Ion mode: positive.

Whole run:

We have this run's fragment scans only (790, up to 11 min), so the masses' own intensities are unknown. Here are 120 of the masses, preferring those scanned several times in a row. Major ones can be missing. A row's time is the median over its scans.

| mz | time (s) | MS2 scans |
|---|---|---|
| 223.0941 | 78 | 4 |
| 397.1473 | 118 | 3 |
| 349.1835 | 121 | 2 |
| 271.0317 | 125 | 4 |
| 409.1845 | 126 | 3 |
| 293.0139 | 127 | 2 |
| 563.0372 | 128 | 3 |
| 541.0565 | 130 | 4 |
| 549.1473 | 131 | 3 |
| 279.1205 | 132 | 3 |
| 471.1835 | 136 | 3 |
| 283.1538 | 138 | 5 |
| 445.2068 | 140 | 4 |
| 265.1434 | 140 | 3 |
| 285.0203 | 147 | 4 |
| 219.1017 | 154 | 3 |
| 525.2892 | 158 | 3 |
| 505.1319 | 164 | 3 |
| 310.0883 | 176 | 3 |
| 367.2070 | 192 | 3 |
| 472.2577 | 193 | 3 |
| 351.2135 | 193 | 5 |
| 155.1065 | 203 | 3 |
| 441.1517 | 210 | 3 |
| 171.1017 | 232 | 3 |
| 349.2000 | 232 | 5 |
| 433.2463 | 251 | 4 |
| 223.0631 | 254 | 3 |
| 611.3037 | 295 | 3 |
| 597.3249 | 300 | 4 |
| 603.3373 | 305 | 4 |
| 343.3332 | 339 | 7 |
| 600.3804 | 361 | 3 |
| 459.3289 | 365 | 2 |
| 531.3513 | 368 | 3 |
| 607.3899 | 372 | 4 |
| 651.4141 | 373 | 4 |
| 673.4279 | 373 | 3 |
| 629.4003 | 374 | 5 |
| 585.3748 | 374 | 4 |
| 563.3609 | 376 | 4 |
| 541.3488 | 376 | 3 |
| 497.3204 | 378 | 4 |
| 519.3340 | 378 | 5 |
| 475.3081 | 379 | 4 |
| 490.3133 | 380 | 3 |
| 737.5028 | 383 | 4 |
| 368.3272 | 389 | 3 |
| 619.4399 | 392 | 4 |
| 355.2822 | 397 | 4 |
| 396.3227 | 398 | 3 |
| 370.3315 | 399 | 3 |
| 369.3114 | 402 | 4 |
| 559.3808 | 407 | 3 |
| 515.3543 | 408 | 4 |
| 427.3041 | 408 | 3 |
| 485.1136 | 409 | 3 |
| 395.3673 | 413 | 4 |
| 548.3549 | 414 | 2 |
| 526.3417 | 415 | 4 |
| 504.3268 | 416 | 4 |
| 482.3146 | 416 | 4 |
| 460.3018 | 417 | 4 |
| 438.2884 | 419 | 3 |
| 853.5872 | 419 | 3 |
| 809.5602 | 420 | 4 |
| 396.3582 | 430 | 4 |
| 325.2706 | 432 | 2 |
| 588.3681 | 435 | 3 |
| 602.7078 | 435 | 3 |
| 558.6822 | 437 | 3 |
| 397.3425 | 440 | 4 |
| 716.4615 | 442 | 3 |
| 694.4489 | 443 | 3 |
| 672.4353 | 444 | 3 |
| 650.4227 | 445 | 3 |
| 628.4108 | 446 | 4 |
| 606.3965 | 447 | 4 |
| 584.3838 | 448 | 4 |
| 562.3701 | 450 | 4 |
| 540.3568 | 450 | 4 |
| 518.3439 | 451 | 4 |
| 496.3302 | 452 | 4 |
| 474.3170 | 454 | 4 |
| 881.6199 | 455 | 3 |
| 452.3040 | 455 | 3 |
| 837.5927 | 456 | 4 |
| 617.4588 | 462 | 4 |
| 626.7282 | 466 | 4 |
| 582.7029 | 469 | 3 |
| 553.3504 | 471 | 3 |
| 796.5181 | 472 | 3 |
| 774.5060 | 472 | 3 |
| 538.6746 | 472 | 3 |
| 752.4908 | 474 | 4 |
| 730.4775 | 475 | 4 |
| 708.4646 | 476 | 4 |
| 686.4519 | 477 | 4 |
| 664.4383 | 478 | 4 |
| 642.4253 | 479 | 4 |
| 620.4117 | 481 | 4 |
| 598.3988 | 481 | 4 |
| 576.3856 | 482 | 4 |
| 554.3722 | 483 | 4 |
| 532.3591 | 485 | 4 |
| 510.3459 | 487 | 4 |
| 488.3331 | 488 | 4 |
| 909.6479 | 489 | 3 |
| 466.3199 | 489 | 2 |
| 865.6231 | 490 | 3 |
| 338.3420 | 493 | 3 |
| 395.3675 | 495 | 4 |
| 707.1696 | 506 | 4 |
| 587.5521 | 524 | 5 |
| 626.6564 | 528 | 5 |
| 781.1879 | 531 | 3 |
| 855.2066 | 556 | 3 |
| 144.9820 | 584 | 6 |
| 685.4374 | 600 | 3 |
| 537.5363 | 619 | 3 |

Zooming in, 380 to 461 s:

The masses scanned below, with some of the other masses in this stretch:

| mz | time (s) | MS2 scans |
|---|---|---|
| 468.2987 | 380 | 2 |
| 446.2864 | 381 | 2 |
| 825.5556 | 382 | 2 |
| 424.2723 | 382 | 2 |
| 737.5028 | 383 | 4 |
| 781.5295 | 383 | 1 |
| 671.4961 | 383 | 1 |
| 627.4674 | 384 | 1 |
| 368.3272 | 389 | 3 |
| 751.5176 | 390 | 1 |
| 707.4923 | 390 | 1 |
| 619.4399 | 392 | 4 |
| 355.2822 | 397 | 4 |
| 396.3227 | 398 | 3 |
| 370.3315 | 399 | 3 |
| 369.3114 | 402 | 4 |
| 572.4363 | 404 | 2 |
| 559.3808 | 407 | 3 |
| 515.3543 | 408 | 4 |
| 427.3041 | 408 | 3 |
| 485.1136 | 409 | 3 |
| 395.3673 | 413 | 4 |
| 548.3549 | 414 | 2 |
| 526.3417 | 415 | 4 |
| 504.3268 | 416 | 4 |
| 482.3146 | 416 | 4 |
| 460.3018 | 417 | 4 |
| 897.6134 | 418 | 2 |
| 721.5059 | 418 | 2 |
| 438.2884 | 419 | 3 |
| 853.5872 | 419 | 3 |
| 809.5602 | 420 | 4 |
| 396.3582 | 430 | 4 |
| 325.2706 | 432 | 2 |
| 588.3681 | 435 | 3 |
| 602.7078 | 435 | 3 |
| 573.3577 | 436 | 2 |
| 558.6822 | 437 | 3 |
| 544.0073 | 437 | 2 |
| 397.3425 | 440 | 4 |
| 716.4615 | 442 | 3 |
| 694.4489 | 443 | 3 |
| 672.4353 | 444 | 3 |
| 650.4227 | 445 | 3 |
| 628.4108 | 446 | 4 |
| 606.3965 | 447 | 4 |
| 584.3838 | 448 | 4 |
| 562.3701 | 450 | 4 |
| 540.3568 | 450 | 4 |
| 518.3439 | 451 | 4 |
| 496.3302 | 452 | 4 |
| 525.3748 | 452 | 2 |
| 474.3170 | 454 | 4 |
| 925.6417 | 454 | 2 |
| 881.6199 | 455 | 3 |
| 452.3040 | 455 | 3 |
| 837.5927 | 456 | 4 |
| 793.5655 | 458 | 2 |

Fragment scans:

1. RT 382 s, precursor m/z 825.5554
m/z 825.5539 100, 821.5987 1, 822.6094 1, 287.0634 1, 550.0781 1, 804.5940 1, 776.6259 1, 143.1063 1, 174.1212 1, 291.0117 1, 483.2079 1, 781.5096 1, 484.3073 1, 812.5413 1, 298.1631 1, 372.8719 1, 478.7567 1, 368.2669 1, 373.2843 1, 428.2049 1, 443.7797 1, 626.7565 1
Ion formula probably C40H82NaO15+. This ion alone may not settle the call.

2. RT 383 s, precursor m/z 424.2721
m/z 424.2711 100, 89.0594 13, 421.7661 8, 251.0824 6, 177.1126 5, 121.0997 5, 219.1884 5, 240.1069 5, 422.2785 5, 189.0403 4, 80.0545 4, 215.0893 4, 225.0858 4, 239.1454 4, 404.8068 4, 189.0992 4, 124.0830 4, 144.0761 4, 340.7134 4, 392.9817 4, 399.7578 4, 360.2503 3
Fragments with one fitting formula: 144.0761 C5H10N3O2+, 89.0594 C4H9O2+. Often a marker: 89.0594 (polyethylene glycol unit); isomers are possible.

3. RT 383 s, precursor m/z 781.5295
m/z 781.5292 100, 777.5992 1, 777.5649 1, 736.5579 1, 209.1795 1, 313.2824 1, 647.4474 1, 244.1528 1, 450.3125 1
Ion formula probably C38H78NaO14+. This ion alone may not settle the call.

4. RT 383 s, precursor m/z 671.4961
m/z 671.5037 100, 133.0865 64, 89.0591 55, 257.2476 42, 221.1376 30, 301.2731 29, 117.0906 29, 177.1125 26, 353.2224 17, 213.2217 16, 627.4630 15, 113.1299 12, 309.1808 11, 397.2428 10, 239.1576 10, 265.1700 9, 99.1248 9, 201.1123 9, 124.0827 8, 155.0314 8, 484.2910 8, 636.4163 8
Fragments with one fitting formula: 89.0591 C4H9O2+. Often a marker: 89.0591 (polyethylene glycol unit); isomers are possible.

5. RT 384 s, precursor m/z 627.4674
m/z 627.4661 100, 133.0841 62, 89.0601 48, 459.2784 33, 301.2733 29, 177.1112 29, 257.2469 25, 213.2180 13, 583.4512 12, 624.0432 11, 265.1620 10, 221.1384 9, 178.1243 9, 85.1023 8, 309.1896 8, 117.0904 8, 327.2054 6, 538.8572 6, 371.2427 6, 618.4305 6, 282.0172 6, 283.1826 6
Ion formula C32H67O11+; adduct and structure open. A better scan would help confirm this. Confidence 0.97.
Assigned peaks:
- m/z 89.0601 C4H9O2+
- m/z 117.0904 C6H13O2+
- m/z 177.1112 C8H17O4+
- m/z 221.1384 C10H21O5+
- m/z 257.2469 C16H33O2+
- m/z 301.2733 C18H37O3+
- m/z 309.1896 C14H29O7+
- m/z 459.2784 C20H43O11+
- m/z 627.4661 C32H67O11+ (precursor)

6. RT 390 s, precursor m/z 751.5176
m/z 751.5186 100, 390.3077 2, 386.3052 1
Ion formula probably C43H77O6P2+. A better scan would help confirm this.

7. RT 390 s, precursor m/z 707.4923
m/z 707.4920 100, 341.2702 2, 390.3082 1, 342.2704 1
Ion formula probably C46H69NaO2P+. A better scan would help confirm this.

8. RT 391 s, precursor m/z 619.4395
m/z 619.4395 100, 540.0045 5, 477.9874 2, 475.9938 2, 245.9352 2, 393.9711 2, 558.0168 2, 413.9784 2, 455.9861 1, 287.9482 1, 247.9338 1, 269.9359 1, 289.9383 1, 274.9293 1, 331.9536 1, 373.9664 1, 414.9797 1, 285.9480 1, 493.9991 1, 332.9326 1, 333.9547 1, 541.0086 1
Ion formula probably C31H64NaO10+. This ion alone may not settle the call.

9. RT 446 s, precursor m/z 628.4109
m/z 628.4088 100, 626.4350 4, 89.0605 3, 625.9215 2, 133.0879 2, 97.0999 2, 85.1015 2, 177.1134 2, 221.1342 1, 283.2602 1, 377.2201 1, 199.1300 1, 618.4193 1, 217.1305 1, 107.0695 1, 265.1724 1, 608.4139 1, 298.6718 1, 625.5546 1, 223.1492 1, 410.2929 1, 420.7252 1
Ion formula probably C30H62NO10S+. A better scan would help confirm this.

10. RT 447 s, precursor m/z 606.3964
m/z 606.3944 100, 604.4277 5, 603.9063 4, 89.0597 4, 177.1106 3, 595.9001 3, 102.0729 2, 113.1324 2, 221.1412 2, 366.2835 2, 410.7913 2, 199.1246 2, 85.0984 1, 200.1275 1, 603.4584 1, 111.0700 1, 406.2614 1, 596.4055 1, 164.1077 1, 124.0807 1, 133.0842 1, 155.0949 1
Fragments with one fitting formula: 113.1324 C8H17+, 89.0597 C4H9O2+. Often a marker: 89.0597 (polyethylene glycol unit); isomers are possible.

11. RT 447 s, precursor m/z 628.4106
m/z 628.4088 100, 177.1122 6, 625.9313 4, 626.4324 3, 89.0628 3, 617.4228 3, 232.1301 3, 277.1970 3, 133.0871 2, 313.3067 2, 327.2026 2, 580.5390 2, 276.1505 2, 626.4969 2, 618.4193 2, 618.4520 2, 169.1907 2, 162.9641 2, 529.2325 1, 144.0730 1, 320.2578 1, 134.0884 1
Ion formula probably C30H62NO10S+. A better scan would help confirm this.

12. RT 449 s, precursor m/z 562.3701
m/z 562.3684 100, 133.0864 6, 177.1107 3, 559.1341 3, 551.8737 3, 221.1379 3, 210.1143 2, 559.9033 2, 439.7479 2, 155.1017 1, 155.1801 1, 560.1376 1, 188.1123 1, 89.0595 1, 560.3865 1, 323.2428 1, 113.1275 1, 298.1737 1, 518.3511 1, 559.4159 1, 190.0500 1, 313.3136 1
Fragments with one fitting formula: 133.0864 C6H13O3+, 89.0595 C4H9O2+. Often a marker: 133.0864 (polyethylene glycol unit), 89.0595 (polyethylene glycol unit); isomers are possible.

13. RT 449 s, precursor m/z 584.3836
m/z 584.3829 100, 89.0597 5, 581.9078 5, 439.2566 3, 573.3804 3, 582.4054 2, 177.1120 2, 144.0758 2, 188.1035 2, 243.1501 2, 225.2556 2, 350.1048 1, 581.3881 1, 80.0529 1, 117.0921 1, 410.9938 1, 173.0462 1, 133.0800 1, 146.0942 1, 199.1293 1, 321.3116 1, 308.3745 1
Fragments with one fitting formula: 144.0758 C5H10N3O2+, 89.0597 C4H9O2+. Often a marker: 89.0597 (polyethylene glycol unit); isomers are possible.

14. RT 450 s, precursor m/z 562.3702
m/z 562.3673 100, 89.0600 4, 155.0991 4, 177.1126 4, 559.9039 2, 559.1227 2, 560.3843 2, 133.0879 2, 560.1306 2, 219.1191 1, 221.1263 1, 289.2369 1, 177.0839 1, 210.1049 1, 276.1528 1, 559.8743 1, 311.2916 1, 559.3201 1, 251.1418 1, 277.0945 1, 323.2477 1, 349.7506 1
Fragments with one fitting formula: 89.0600 C4H9O2+. Often a marker: 89.0600 (polyethylene glycol unit); isomers are possible.

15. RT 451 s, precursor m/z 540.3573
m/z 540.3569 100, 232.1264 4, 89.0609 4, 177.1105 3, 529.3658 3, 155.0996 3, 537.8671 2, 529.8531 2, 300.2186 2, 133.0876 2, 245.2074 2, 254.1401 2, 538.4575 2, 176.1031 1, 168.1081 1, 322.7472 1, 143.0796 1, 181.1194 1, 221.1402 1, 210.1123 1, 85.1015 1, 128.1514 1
Fragments with one fitting formula: 85.1015 C6H13+.

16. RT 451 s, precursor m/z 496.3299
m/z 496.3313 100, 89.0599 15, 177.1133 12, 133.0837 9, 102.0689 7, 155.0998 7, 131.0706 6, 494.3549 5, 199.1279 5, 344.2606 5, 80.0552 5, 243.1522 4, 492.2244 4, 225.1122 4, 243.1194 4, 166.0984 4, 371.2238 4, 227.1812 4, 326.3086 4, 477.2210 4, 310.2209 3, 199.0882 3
Fragments with one fitting formula: 131.0706 C6H11O3+, 89.0599 C4H9O2+. Often a marker: 89.0599 (polyethylene glycol unit); isomers are possible.

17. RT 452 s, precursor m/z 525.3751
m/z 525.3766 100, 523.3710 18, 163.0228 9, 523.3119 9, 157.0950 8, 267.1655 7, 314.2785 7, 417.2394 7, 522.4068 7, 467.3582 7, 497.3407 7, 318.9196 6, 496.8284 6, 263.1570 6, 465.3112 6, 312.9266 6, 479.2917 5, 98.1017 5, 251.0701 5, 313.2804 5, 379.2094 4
Ion formula C28H54NaO7+; adduct and structure open. A better scan would help confirm this.

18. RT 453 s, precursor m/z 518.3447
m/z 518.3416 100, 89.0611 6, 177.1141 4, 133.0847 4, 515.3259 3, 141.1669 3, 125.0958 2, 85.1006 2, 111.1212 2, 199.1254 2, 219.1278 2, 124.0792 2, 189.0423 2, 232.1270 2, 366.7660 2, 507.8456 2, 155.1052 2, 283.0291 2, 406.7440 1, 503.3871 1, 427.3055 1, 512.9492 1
Fragments with one fitting formula: 125.0958 C8H13O+, 85.1006 C6H13+.

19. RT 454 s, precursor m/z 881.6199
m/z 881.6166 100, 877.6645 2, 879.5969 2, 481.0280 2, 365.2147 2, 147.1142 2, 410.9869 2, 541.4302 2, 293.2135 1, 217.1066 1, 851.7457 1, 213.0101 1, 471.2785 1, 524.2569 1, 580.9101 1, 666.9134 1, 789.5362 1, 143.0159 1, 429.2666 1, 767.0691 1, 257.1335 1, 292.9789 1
Ion formula probably C44H90NaO15+. This ion alone may not settle the call.

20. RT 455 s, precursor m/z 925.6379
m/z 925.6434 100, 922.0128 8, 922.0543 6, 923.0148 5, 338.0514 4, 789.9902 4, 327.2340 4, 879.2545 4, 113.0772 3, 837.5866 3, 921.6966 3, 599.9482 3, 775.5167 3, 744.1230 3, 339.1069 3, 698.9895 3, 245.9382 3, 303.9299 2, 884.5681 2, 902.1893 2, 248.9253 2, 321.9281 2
Ion formula probably C46H94NaO16+. This ion alone may not settle the call.

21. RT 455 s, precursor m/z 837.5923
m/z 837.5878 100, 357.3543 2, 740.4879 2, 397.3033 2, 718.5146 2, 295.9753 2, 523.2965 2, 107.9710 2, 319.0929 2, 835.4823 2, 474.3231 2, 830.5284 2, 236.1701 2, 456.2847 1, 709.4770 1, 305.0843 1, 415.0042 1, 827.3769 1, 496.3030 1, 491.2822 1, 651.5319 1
Ion formula probably C42H86NaO14+. This ion alone may not settle the call.

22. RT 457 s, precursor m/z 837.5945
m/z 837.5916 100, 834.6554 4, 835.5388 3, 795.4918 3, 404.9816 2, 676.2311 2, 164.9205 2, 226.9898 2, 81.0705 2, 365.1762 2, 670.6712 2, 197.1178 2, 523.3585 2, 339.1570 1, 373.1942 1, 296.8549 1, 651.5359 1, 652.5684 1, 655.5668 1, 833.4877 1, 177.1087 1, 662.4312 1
Ion formula probably C42H86NaO14+. This ion alone may not settle the call.

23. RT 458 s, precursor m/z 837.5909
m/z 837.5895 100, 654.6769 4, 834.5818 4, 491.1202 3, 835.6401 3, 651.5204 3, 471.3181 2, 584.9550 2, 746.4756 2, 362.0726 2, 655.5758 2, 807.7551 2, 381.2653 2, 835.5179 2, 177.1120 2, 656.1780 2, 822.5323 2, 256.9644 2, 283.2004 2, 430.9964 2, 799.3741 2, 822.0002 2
Ion formula probably C42H86NaO14+. This ion alone may not settle the call.

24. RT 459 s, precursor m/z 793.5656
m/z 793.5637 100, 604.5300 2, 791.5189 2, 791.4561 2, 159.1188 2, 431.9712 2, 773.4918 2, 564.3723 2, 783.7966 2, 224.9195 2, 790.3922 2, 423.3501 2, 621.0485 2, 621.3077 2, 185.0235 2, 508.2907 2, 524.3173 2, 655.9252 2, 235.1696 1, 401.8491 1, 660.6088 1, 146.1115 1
Ion formula probably C40H82NaO13+. This ion alone may not settle the call.

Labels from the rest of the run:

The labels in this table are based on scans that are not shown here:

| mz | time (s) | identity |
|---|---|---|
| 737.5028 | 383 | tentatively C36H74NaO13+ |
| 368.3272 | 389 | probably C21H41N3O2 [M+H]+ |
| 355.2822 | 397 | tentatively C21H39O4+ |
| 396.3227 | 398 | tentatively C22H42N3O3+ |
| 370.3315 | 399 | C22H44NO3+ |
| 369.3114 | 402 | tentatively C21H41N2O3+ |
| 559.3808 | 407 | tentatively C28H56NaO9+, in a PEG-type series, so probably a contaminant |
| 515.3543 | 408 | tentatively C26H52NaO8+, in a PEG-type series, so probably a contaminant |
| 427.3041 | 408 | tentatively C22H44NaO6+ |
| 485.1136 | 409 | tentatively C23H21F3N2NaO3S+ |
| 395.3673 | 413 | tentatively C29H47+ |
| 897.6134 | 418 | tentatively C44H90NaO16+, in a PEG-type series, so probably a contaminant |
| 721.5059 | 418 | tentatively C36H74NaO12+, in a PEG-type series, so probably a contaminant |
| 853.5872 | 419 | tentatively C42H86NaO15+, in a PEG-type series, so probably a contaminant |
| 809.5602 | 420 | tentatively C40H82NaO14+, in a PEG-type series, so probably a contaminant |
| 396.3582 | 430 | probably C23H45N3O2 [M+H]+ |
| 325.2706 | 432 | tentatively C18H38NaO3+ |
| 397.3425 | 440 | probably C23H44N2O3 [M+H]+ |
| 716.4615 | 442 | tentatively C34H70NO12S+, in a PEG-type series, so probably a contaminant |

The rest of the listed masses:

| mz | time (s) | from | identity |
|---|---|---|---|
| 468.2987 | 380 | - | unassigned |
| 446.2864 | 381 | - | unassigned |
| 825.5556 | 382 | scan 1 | tentatively C40H82NaO15+ |
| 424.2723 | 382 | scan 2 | unassigned |
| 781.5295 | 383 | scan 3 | tentatively C38H78NaO14+ |
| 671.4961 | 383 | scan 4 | unassigned |
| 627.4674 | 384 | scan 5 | probably C32H67O11+ |
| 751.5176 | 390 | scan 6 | tentatively C43H77O6P2+ |
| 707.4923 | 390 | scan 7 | tentatively C46H69NaO2P+ |
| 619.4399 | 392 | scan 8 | tentatively C31H64NaO10+ |
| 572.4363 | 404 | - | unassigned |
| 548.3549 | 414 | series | probably a PEG-type polymer or detergent, in a series 44.026 Da apart in neutral mass |
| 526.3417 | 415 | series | probably a PEG-type polymer or detergent, in a series 44.026 Da apart in neutral mass |
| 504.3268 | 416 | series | probably a PEG-type polymer or detergent, in a series 44.026 Da apart in neutral mass |
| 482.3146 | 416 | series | probably a PEG-type polymer or detergent, in a series 44.026 Da apart in neutral mass |
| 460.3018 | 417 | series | probably a PEG-type polymer or detergent, in a series 44.026 Da apart in neutral mass |
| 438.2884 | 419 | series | probably a PEG-type polymer or detergent, in a series 44.026 Da apart in neutral mass |
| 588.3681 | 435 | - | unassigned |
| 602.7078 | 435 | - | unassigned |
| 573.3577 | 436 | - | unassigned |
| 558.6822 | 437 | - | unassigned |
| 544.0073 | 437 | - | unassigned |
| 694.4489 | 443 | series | probably a PEG-type polymer or detergent, in a series 44.026 Da apart in neutral mass |
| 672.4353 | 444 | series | probably a PEG-type polymer or detergent, in a series 44.026 Da apart in neutral mass |
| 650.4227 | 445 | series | probably a PEG-type polymer or detergent, in a series 44.026 Da apart in neutral mass |
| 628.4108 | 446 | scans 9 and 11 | tentatively C30H62NO10S+, in a PEG-type series, so probably a contaminant |
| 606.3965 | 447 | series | probably a PEG-type polymer or detergent, in a series 44.026 Da apart in neutral mass |
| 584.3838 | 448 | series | probably a PEG-type polymer or detergent, in a series 44.026 Da apart in neutral mass |
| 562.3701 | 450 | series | probably a PEG-type polymer or detergent, in a series 44.026 Da apart in neutral mass |
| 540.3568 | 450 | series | probably a PEG-type polymer or detergent, in a series 44.026 Da apart in neutral mass |
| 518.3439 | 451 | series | probably a PEG-type polymer or detergent, in a series 44.026 Da apart in neutral mass |
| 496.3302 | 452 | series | probably a PEG-type polymer or detergent, in a series 44.026 Da apart in neutral mass |
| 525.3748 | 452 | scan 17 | probably C28H54NaO7+ |
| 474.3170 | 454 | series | probably a PEG-type polymer or detergent, in a series 44.026 Da apart in neutral mass |
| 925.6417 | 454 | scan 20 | tentatively C46H94NaO16+ |
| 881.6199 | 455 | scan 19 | tentatively C44H90NaO15+ |
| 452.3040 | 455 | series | probably a PEG-type polymer or detergent, in a series 44.026 Da apart in neutral mass |
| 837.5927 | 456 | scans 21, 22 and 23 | tentatively C42H86NaO14+ |
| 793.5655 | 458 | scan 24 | tentatively C40H82NaO13+ |